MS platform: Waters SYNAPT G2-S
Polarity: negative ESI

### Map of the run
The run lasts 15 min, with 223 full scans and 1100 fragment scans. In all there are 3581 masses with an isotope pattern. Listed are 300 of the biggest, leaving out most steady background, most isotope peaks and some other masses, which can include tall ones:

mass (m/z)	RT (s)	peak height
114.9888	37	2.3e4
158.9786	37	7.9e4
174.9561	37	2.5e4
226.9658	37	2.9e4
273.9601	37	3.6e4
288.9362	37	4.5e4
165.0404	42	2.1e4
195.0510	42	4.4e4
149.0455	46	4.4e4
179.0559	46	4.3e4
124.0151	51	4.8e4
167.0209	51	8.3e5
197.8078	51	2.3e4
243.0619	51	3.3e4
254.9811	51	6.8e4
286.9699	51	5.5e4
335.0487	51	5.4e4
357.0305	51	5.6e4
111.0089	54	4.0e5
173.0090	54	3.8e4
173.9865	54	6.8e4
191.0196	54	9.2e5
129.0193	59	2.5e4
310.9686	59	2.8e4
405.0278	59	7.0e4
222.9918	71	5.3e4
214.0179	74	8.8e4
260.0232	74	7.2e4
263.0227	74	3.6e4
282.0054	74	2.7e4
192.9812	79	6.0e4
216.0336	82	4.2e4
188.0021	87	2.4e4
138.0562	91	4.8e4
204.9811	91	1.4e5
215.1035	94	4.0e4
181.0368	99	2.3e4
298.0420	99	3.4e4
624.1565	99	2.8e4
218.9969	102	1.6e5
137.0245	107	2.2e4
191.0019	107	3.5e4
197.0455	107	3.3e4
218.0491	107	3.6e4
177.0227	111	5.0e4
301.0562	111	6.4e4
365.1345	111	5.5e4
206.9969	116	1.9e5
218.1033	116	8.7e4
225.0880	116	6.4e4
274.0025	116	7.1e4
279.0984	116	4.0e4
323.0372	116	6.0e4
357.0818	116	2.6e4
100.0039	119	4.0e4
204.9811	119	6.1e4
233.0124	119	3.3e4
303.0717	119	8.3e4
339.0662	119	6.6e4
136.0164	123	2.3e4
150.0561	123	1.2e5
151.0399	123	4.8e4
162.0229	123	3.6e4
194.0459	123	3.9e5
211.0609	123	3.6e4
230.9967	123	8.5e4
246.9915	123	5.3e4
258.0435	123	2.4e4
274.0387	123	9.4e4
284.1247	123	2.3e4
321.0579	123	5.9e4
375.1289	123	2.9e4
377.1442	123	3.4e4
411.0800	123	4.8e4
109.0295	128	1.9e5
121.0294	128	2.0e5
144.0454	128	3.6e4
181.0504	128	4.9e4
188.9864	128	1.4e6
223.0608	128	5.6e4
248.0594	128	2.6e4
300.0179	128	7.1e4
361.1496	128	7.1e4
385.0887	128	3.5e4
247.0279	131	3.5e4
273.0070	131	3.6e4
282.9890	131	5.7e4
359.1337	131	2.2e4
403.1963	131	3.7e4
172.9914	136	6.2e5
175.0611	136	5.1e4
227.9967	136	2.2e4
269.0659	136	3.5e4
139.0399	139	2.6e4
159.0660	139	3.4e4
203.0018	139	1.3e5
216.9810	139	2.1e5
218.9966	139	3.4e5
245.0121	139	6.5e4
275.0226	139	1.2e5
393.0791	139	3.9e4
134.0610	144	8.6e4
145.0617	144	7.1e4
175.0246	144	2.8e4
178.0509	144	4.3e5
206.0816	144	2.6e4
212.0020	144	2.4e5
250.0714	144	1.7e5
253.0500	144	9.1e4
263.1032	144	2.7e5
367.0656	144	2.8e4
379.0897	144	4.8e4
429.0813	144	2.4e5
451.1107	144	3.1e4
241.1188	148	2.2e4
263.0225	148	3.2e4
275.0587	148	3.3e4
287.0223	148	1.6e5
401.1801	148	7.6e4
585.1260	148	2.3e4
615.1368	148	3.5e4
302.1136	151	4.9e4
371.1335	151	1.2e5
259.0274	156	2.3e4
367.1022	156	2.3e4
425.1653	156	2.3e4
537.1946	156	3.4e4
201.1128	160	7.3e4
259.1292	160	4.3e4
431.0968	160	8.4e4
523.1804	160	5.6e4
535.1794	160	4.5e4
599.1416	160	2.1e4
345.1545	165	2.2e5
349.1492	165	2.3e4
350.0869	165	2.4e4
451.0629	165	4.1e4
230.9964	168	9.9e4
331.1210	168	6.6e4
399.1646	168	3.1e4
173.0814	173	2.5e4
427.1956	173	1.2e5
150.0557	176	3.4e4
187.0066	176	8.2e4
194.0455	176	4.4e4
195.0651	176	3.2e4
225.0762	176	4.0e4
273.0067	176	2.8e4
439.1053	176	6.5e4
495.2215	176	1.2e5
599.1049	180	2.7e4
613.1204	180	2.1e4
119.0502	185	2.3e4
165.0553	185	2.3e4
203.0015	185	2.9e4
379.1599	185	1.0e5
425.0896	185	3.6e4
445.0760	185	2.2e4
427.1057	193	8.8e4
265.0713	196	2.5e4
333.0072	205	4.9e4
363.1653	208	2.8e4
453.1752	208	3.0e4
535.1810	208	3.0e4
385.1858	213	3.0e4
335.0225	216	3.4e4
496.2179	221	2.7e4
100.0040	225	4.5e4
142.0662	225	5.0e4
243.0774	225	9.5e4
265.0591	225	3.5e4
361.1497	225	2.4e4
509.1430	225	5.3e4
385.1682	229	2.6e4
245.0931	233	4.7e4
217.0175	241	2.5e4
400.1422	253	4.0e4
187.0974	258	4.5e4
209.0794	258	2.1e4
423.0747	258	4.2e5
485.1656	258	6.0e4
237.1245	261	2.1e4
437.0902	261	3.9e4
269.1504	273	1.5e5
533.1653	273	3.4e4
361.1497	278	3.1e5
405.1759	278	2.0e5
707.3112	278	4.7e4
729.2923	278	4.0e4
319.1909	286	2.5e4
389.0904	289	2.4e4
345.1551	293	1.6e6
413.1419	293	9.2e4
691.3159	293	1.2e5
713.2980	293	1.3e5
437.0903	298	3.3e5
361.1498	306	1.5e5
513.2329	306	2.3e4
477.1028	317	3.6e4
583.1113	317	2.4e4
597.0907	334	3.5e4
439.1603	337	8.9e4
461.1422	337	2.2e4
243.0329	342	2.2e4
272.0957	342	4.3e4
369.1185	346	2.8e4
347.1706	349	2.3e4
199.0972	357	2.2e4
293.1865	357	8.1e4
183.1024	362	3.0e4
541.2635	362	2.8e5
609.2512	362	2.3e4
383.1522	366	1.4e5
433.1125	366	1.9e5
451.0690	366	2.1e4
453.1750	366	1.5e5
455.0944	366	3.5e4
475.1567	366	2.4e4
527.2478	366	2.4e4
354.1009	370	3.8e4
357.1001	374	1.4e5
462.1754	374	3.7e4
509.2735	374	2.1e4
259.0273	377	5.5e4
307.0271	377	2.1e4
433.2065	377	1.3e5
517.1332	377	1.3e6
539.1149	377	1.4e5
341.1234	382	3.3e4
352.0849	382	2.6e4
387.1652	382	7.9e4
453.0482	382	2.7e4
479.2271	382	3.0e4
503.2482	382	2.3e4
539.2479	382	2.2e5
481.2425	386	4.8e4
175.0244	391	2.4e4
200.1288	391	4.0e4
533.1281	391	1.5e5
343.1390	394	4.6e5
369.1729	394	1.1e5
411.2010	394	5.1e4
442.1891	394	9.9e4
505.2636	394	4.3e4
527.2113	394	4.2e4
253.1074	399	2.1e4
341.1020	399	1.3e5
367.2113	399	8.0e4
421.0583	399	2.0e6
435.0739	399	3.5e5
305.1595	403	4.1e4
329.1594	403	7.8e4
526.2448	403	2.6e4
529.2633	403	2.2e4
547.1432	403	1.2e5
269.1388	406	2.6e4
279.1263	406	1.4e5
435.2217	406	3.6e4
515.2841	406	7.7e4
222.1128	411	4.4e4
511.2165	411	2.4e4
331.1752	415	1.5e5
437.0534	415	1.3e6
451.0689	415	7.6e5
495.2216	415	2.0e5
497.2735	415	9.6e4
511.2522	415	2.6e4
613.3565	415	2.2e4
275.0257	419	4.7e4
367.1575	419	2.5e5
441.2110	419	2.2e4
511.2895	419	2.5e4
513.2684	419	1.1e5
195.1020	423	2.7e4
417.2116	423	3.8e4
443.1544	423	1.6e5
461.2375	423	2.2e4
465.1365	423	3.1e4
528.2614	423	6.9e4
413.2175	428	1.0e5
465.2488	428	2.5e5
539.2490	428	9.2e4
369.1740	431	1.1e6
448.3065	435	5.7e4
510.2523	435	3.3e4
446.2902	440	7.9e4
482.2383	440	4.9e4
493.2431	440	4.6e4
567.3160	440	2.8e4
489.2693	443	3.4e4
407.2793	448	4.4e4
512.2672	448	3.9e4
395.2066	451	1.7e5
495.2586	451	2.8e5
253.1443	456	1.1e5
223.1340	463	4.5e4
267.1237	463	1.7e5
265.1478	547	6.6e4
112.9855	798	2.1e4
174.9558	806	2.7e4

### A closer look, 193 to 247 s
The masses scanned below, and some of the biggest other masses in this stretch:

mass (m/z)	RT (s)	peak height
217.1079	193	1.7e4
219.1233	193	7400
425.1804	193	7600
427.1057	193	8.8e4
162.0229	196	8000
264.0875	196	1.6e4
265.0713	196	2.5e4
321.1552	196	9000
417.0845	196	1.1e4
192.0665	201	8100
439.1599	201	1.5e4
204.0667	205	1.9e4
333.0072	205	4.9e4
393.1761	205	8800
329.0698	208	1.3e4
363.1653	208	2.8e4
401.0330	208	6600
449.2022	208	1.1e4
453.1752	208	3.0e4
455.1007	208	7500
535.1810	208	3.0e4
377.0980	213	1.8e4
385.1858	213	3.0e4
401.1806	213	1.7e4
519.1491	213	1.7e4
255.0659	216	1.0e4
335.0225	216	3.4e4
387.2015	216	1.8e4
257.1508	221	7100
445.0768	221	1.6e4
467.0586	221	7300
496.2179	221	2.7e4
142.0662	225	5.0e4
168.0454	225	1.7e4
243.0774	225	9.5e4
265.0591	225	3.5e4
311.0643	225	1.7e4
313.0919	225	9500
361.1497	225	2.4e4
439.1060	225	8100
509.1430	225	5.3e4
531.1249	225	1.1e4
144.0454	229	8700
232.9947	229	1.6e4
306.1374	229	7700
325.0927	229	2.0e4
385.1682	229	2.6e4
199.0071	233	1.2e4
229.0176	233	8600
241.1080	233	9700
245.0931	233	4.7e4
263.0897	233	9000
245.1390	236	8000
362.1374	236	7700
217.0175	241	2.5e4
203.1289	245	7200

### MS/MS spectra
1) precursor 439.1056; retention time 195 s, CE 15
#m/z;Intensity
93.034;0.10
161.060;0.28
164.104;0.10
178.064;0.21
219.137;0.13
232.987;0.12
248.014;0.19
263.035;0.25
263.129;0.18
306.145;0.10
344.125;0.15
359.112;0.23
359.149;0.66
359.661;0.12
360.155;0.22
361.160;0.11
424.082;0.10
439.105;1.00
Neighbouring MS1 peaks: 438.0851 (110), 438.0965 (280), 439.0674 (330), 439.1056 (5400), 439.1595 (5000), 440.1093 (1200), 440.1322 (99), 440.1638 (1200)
Best ion formula, uncertain: C20H23O9S-. The call may need more than this one scan. (p = 0.56) The spectrum may be mixed.
Assigned peaks:
- 93.034 C6H5O-
- 161.060 C10H9O2-
- 263.129 C15H19O4- (loss of C5H4O5S)
- 359.112 C19H19O7- (loss of CH4O2S)
- 359.149 C20H23O6- (loss of SO3)
- 439.105 precursor
Chance of each structure for C20H24O9S [M-H]-:
- COc1cc(CC2COC(c3ccc(O)c(OC)c3)C2COS(=O)(=O)O)ccc1O (in silico) (0.07)
- COc1cc(C2c3cc(O)c(OC)cc3CC(CO)C2COS(=O)(=O)O)ccc1O (0.03)
- other (0.90)

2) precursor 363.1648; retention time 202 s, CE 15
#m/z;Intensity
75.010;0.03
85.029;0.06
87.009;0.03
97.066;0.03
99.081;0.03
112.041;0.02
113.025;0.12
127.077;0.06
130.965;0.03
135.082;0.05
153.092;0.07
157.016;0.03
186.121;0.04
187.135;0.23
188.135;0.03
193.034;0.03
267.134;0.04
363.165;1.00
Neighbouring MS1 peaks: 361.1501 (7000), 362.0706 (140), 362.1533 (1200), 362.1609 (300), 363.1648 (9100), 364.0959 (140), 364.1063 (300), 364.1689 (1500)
Best ion formula, uncertain: C16H27O9-. (p = 0.67).
Assigned peaks:
- 75.010 C2H3O3-
- 85.029 C4H5O2-
- 87.009 C3H3O3-
- 97.066 C6H9O-
- 99.081 C6H11O-
- 113.025 C5H5O3-
- 127.077 C7H11O2-
- 135.082 C9H11O-
- 153.092 C9H13O2-
- 157.016 C6H5O5-
- 187.135 C10H19O3- (loss of C6H8O6)
- 363.165 precursor

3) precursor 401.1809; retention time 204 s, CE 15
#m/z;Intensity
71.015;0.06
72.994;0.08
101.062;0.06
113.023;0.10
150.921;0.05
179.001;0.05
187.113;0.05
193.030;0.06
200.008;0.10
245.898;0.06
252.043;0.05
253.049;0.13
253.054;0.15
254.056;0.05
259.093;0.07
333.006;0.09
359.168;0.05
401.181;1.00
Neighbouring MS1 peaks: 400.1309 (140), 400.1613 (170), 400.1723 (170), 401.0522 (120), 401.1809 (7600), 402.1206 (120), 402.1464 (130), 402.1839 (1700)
Best ion formula, uncertain: C19H29O9-. This scan alone may not settle the call.

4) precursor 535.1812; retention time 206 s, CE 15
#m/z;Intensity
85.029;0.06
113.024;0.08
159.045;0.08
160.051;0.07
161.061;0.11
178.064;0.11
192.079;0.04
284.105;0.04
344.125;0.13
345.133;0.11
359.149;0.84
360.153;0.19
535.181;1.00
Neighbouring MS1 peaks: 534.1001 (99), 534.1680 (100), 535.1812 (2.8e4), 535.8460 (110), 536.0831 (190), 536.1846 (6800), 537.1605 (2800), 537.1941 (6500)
Best ion formula, uncertain: C26H31O12-. (p = 0.57).
Assigned peaks:
- 85.029 C4H5O2-
- 113.024 C5H5O3-
- 159.045 C10H7O2-
- 161.061 C10H9O2-
- 345.133 C19H21O6- (loss of C7H10O6)
- 359.149 C20H23O6- (loss of C6H8O6)
- 535.181 precursor

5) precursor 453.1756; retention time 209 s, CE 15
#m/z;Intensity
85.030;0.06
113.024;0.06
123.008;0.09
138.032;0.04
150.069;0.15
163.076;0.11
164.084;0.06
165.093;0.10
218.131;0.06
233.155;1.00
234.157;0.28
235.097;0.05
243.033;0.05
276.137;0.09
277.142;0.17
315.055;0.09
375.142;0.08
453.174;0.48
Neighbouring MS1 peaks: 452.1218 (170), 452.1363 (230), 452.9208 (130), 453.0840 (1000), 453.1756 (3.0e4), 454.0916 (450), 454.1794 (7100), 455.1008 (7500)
[M-H]- of C22H30O10; probably alpha-CEHC glucuronide, Cc1c(C)c2c(c(C)c1OC1OC(C(=O)O)C(O)C(O)C1O)CCC(C)(CCC(=O)O)O2 or a near isomer. (p = 0.84). Class: Organooxygen compounds.
Assigned peaks:
- 85.030 C4H5O2-
- 113.024 C5H5O3-
- 163.076 C10H11O2-
- 165.093 C10H13O2-
- 233.155 C15H21O2-
- 235.097 C13H15O4-
- 375.142 C20H23O7- (loss of C2H6O3)
- 453.174 precursor
Chance of each structure for C22H30O10 [M-H]-:
- alpha-CEHC glucuronide, Cc1c(C)c2c(c(C)c1OC1OC(C(=O)O)C(O)C(O)C1O)CCC(C)(CCC(=O)O)O2 (0.27)
- other (0.73)

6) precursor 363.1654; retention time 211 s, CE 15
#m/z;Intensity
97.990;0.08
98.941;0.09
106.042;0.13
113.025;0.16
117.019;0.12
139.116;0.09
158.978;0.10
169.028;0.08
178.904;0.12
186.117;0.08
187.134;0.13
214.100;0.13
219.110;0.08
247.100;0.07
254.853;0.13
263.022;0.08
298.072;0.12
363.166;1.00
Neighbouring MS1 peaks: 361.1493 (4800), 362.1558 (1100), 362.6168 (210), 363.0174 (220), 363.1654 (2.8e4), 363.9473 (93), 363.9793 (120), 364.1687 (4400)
Best ion formula, uncertain: C16H27O9-. This scan alone may not settle the call.

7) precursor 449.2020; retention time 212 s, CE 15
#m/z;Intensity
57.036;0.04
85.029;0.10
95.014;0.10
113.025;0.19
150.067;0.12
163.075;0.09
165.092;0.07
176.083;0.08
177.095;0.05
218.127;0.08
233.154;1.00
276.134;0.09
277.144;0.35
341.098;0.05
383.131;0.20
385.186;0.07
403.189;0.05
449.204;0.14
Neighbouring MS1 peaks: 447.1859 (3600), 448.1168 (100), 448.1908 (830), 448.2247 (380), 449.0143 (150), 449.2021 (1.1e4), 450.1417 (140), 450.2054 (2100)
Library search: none. Formula: undetermined.

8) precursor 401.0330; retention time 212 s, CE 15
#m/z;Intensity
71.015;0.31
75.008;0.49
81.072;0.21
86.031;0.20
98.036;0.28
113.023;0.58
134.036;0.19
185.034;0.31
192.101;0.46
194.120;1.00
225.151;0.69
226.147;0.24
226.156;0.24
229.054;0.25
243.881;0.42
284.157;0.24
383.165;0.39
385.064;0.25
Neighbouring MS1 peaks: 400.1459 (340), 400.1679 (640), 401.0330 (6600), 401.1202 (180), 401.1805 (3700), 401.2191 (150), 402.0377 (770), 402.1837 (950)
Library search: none. Formula: undetermined.

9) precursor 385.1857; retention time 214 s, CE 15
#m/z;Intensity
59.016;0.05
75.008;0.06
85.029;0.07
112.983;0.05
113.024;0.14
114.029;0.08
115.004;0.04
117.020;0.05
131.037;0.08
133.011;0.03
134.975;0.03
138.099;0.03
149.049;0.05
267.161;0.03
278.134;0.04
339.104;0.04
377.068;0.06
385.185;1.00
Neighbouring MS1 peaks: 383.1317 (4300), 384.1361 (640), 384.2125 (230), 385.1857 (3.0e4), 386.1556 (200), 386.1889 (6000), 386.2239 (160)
Best ion formula, uncertain: C19H29O8-. This scan alone may not settle the call.

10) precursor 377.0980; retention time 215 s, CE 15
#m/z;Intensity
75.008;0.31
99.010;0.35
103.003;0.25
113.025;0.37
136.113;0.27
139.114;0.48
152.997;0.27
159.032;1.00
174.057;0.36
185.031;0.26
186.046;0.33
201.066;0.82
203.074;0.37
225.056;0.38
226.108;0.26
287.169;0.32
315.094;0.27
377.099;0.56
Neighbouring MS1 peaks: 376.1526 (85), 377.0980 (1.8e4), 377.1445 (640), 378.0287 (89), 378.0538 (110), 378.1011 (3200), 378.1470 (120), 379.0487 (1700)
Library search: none. Formula: undetermined. Precursor loses C6H8O6 to 201.066.

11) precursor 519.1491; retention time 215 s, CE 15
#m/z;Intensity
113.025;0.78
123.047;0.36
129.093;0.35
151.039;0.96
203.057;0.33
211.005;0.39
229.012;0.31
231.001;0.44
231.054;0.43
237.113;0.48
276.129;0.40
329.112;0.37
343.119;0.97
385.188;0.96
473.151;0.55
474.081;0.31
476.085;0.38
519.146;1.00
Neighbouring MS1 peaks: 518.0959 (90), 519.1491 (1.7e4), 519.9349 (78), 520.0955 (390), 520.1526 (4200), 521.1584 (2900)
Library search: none. Formula: undetermined. Precursor loses C6H8O6 to 343.119.

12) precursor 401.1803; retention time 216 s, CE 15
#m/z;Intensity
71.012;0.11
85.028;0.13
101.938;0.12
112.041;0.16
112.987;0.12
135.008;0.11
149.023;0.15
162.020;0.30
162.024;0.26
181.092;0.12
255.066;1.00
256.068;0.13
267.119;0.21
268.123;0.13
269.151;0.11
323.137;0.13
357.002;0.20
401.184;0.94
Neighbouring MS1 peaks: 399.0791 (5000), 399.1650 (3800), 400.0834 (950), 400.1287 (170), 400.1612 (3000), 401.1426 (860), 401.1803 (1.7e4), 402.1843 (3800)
Best ion formula, uncertain: C19H29O9-. This scan alone may not settle the call. Some main peaks are unassigned, so the spectrum may be mixed.

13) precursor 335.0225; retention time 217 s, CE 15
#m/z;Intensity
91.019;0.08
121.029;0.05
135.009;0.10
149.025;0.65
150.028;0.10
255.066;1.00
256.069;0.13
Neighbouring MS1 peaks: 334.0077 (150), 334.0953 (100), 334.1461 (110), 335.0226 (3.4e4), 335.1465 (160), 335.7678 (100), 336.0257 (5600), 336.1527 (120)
C15H11O7S-; most likely C15H12O7S as [M-H]-. No structure assigned. (p = 0.99).
Assigned peaks:
- 121.029 C7H5O2-
- 149.025 C8H5O3- (loss of C7H6O4S)
- 255.066 C15H11O4- (loss of SO3)
Chance of each structure for C15H12O7S [M-H]-:
- O=C1c2ccc(O)cc2OCC1c1ccc(OS(=O)(=O)O)cc1 (in silico) (0.12)
- O=C1c2ccc(OS(=O)(=O)O)cc2OCC1c1ccc(O)cc1 (in silico) (0.04)
- other (0.84)

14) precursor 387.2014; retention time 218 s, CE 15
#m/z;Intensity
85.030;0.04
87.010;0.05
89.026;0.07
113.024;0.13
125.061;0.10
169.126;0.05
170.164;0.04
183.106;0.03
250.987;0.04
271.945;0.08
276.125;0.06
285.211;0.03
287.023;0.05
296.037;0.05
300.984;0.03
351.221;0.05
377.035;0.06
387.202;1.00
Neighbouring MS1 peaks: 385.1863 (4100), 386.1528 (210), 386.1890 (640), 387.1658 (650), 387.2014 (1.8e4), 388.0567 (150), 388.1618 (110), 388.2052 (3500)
Best ion formula, uncertain: C19H31O8-.

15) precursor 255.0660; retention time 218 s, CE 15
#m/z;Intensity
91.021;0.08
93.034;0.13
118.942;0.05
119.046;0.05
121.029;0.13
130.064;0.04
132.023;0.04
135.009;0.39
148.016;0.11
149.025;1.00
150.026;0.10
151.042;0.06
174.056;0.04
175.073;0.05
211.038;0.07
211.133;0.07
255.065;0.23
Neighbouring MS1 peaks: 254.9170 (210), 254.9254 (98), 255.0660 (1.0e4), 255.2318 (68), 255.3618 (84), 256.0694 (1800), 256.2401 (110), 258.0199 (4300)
Comes out with scan 13, which has this ion among its fragments, so it may be a piece formed before the scan. Going by this scan only: C15H12O4, [M-H]-: Dihydrodaidzein or an isomer (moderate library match). O=C1c2ccc(O)cc2OCC1c1ccc(O)cc1. Class: Isoflavonoids.
Assigned peaks:
- 93.034 C6H5O- (loss of C9H6O3)
- 121.029 C7H5O2- (loss of C8H6O2)
- 149.025 C8H5O3- (loss of C7H6O)
- 255.065 precursor

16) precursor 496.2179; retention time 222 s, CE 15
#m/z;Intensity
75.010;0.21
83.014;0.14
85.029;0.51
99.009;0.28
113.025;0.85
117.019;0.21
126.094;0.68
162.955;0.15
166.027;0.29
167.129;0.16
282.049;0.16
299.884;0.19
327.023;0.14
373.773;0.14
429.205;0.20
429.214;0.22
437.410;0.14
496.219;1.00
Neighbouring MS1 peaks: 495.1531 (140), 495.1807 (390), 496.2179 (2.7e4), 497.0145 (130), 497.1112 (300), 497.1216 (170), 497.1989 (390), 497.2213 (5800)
Best ion formula, uncertain: C24H34NO10-. (p = 0.57).
Assigned peaks:
- 83.014 C4H3O2-
- 85.029 C4H5O2-
- 99.009 C4H3O3-
- 113.025 C5H5O3-
- 117.019 C4H5O4-
- 282.049 C8H12NO10-
- 429.214 C21H33O9- (loss of C3HNO)
- 496.219 precursor
Chance of each structure for C24H35NO10 [M-H]-:
- CC(C)CCCC(=O)Nc1cc(COC(=O)C(C)C)ccc1OC1OC(C(=O)O)C(O)C(O)C1O (0.10)
- other (0.90)

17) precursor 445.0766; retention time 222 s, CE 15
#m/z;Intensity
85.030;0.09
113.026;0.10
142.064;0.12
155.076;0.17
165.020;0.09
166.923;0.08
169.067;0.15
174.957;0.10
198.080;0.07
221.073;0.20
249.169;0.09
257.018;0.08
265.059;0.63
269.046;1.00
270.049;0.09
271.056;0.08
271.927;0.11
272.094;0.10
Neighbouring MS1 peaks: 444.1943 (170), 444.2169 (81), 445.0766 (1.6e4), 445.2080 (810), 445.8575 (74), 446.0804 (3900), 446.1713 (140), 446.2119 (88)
C21H17O11-; most likely C21H18O11 as [M-H]-. No structure assigned.

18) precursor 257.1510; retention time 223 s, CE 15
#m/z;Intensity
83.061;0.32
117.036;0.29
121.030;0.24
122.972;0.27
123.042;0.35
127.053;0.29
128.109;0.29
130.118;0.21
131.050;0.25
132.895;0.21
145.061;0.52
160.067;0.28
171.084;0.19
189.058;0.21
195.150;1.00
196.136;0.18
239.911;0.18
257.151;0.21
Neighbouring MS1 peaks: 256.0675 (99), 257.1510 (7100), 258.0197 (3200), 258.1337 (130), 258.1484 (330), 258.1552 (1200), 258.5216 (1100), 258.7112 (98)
[M-H]- of C12H22N2O4; best candidate, uncertain: Gln-C7:0, CCCCCCC(=O)NC(CCC(N)=O)C(=O)O. (p = 0.70). Class: Carboxylic acids and derivatives. This scan alone may not settle the call.
Assigned peaks:
- 83.061 C4H7N2- (loss of C8H14O4)
- 121.030 C7H5O2-
- 123.042 C2H7N2O4- (loss of C10H14)
- 127.053 C5H7N2O2- (loss of C7H14O2)
- 128.109 C7H14NO- (loss of C5H7NO3)
- 131.050 C9H7O-
- 145.061 C5H9N2O3- (loss of C7H12O)
- 195.150 C11H19N2O- (loss of CH2O3)
- 196.136 C11H18NO2- (loss of CH3NO2)
- 257.151 precursor
Chance of each structure for C12H22N2O4 [M-H]-:
- Gln-C7:0, CCCCCCC(=O)NC(CCC(N)=O)C(=O)O (0.70)
- 4-methylhexanoylglutamine, CCC(C)CCC(=O)NC(CCC(N)=O)C(=O)O (0.05)
- other (0.25)

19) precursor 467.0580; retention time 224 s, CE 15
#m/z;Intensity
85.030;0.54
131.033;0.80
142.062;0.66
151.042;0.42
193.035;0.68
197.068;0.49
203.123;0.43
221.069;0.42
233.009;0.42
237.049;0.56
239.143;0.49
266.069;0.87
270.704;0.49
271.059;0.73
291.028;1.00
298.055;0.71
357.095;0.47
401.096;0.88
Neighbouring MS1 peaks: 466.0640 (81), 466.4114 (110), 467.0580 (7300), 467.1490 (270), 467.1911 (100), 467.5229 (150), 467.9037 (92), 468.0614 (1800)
Comes out with scan 17, and together they fit one molecule, C21H18O11, as [M-H]- there and [M+Na-2H]- here. So this ion is probably C21H16NaO11-.

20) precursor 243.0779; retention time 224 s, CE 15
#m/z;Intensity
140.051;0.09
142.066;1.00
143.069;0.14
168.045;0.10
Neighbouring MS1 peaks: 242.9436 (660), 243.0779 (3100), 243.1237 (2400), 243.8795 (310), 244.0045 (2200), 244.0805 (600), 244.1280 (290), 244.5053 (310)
C13H11N2O3-; most likely C13H12N2O3 as [M-H]-. No structure assigned. (p = 0.97).
Assigned peaks:
- 140.051 C10H6N- (loss of C3H5NO3)
- 142.066 C10H8N- (loss of C3H3NO3)
- 168.045 C11H6NO- (loss of C2H5NO2)
Chance of each structure for C13H12N2O3 [M-H]-:
- Indolyl-3-acryloylglycine, O=C(O)CNC(=O)C=Cc1c[nH]c2ccccc12 (0.30)
- 2-[3-(1H-indol-2-yl)prop-2-enoylamino]acetic acid, O=C(O)CNC(=O)C=Cc1cc2ccccc2[nH]1 (0.28)
- other (0.42)

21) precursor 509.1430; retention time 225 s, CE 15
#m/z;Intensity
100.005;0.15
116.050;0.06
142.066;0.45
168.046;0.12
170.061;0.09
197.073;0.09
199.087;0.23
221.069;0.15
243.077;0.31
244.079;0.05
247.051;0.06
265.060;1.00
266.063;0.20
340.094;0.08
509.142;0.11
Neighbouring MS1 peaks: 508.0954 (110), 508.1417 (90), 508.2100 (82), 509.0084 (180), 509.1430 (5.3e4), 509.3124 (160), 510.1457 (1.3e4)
Comes out with scan 20, and the two masses fit one molecule, C13H12N2O3, as [M-H]- there and [2M+Na-2H]- here. From this scan alone: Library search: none. Candidate ion formulas, none certain: C22H25N2O12-, score 0.15.

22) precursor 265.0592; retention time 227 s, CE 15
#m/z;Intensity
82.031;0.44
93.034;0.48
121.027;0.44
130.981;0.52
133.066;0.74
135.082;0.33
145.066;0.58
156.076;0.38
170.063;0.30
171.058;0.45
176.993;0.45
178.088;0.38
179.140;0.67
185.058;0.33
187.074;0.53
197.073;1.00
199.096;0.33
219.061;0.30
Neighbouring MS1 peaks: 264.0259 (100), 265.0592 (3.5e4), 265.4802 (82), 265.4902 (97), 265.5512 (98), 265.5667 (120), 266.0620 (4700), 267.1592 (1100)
Elutes with scan 20, and the two masses fit one molecule, C13H12N2O3, as [M-H]- there and [M+Na-2H]- here. That would make the ion C13H10N2NaO3-.

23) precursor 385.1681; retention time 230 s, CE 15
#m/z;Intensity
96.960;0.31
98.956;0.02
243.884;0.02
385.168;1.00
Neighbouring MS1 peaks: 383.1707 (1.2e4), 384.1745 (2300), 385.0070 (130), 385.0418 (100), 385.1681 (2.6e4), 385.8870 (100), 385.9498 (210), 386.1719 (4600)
C19H29O6S-; most likely C19H30O6S as [M-H]-. No structure assigned. This scan alone may not settle the call. (p = 0.90).
Assigned peaks:
- 96.960 HO4S-
- 385.168 precursor
Chance of each structure for C19H30O6S [M-H]-:
- CC12CCC(OS(=O)(=O)O)CC1=CCC1C2CCC2(C)C(O)C(O)CC12 (0.09)
- CC12CCC3C(CCC4C(O)C(OS(=O)(=O)O)CCC43C)C1CCC2=O (0.07)
- 11-beta-Hydroxyandrosterone-3-sulfate, CC12CC(O)C3C(CCC4CC(OS(=O)(=O)O)CCC43C)C1CCC2=O (0.07)
- CC12CCC(O)CC1=CC(O)C1C2CCC2(C)C(OS(=O)(=O)O)CCC12 (0.03)
- other (0.74)

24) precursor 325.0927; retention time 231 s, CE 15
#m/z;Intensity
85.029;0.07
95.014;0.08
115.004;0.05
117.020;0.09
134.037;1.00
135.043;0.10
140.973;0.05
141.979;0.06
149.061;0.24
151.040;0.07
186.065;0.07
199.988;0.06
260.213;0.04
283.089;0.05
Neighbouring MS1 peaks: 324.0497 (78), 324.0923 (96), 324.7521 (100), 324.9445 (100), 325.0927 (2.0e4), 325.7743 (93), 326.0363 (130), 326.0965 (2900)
Best ion formula, uncertain: C15H17O8-. (p = 0.55).
Assigned peaks:
- 85.029 C4H5O2-
- 95.014 C5H3O2-
- 115.004 C4H3O4-
- 117.020 C4H5O4-
- 149.061 C9H9O2- (loss of C6H8O6)
- 151.040 C8H7O3- (loss of C7H10O5)

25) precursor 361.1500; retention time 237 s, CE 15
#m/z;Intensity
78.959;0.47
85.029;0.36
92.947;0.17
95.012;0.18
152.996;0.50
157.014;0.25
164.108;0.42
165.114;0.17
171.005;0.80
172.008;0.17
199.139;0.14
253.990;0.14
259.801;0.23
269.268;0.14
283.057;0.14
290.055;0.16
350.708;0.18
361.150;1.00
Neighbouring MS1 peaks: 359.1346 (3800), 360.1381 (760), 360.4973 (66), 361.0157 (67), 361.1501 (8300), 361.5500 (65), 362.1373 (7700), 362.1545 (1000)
Best ion formula, uncertain: C16H25O9-. Some main peaks are unassigned, so the spectrum may be mixed.

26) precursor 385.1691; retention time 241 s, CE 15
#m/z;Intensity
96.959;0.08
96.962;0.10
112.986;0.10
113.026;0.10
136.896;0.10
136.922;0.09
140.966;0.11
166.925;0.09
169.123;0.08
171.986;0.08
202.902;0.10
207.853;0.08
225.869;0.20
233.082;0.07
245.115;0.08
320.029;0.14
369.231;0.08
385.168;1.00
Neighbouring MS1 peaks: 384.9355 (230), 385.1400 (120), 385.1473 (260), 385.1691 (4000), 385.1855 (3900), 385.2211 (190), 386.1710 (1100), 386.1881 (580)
Composition C19H29O6S-; not identified further. This scan alone may not settle the call. The spectrum may be mixed.

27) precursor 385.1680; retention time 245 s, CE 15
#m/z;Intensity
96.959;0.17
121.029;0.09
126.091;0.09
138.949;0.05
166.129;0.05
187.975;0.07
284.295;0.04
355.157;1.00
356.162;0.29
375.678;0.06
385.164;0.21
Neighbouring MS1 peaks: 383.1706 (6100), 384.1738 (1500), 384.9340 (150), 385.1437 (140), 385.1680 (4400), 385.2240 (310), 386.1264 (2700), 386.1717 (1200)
C19H29O6S-; most likely C19H30O6S as [M-H]-. No structure assigned. (p = 0.90). Class: Steroids and steroid derivatives. This scan alone may not settle the call.
Assigned peaks:
- 96.959 HO4S-
- 121.029 C7H5O2-
- 355.157 C18H27O5S- (loss of CH2O)
Chance of each structure for C19H30O6S [M-H]-:
- CC12CCC(OS(=O)(=O)O)CC1=CCC1C2CCC2(C)C(O)C(O)CC12 (0.09)
- CC12CCC3C(CCC4C(O)C(OS(=O)(=O)O)CCC43C)C1CCC2=O (0.07)
- 11-beta-Hydroxyandrosterone-3-sulfate, CC12CC(O)C3C(CCC4CC(OS(=O)(=O)O)CCC43C)C1CCC2=O (0.07)
- CC12CCC(O)CC1=CC(O)C1C2CCC2(C)C(OS(=O)(=O)O)CCC12 (0.03)
- other (0.74)

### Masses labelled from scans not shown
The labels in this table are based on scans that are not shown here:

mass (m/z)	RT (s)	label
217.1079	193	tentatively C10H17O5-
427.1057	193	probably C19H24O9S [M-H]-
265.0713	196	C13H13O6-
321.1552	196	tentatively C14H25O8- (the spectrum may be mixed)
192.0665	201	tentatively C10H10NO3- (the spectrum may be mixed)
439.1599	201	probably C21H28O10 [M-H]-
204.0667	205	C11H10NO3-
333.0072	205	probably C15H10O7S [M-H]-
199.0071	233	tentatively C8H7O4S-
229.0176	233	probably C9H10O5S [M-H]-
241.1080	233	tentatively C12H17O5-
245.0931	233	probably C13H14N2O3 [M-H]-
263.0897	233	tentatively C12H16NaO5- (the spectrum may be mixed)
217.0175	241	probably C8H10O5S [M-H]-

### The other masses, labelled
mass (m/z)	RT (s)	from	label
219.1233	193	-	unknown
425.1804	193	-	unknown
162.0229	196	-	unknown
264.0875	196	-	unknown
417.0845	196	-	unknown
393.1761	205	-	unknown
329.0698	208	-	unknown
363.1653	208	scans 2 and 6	tentatively C16H27O9-
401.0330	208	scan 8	unknown
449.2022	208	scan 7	unknown
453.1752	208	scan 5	likely alpha-CEHC glucuronide or an isomer, C22H30O10 [M-H]-
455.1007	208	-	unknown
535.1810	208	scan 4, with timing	tentatively C26H31O12-, though it may just be [M-H+CH3COONa]- of the molecule that gives 453.1752 (likely alpha-CEHC glucuronide or an isomer)
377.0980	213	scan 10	unknown
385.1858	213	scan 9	tentatively C19H29O8-
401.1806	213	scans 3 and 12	tentatively C19H29O9-
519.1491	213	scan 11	unknown
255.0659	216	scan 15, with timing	tentatively Dihydrodaidzein or an isomer, C15H12O4 [M-H]-, though it may just be an in-source fragment of the molecule that gives 335.0225 (C15H12O7S)
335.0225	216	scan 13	probably C15H12O7S [M-H]-
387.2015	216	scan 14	tentatively C19H31O8-
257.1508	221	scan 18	tentatively Gln-C7:0, C12H22N2O4 [M-H]-
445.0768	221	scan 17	probably C21H18O11 [M-H]-
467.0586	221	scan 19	probably C21H16NaO11-
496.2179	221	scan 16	tentatively C24H34NO10-
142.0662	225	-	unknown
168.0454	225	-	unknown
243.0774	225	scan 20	probably C13H12N2O3 [M-H]-
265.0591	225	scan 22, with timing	probably [M+Na-2H]- of the molecule that gives 243.0774 (C13H12N2O3)
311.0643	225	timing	probably [M-H+HCOONa]- of the molecule that gives 243.0774 (C13H12N2O3)
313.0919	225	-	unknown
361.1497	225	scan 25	tentatively C16H25O9- (the spectrum may be mixed)
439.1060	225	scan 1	tentatively C20H23O9S- (the spectrum may be mixed)
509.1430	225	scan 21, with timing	probably [2M+Na-2H]- of the molecule that gives 243.0774 (C13H12N2O3)
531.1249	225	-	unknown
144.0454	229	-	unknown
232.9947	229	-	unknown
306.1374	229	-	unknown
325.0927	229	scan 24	tentatively C15H17O8-
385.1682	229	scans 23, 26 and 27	probably C19H30O6S [M-H]-
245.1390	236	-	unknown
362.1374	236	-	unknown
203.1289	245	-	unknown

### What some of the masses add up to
- At 225 s, 4 masses probably come from one molecule, C13H12N2O3: 243.0774 [M-H]-, 265.0591 [M+Na-2H]-, 311.0643 [M-H+HCOONa]- and 509.1430 [2M+Na-2H]-.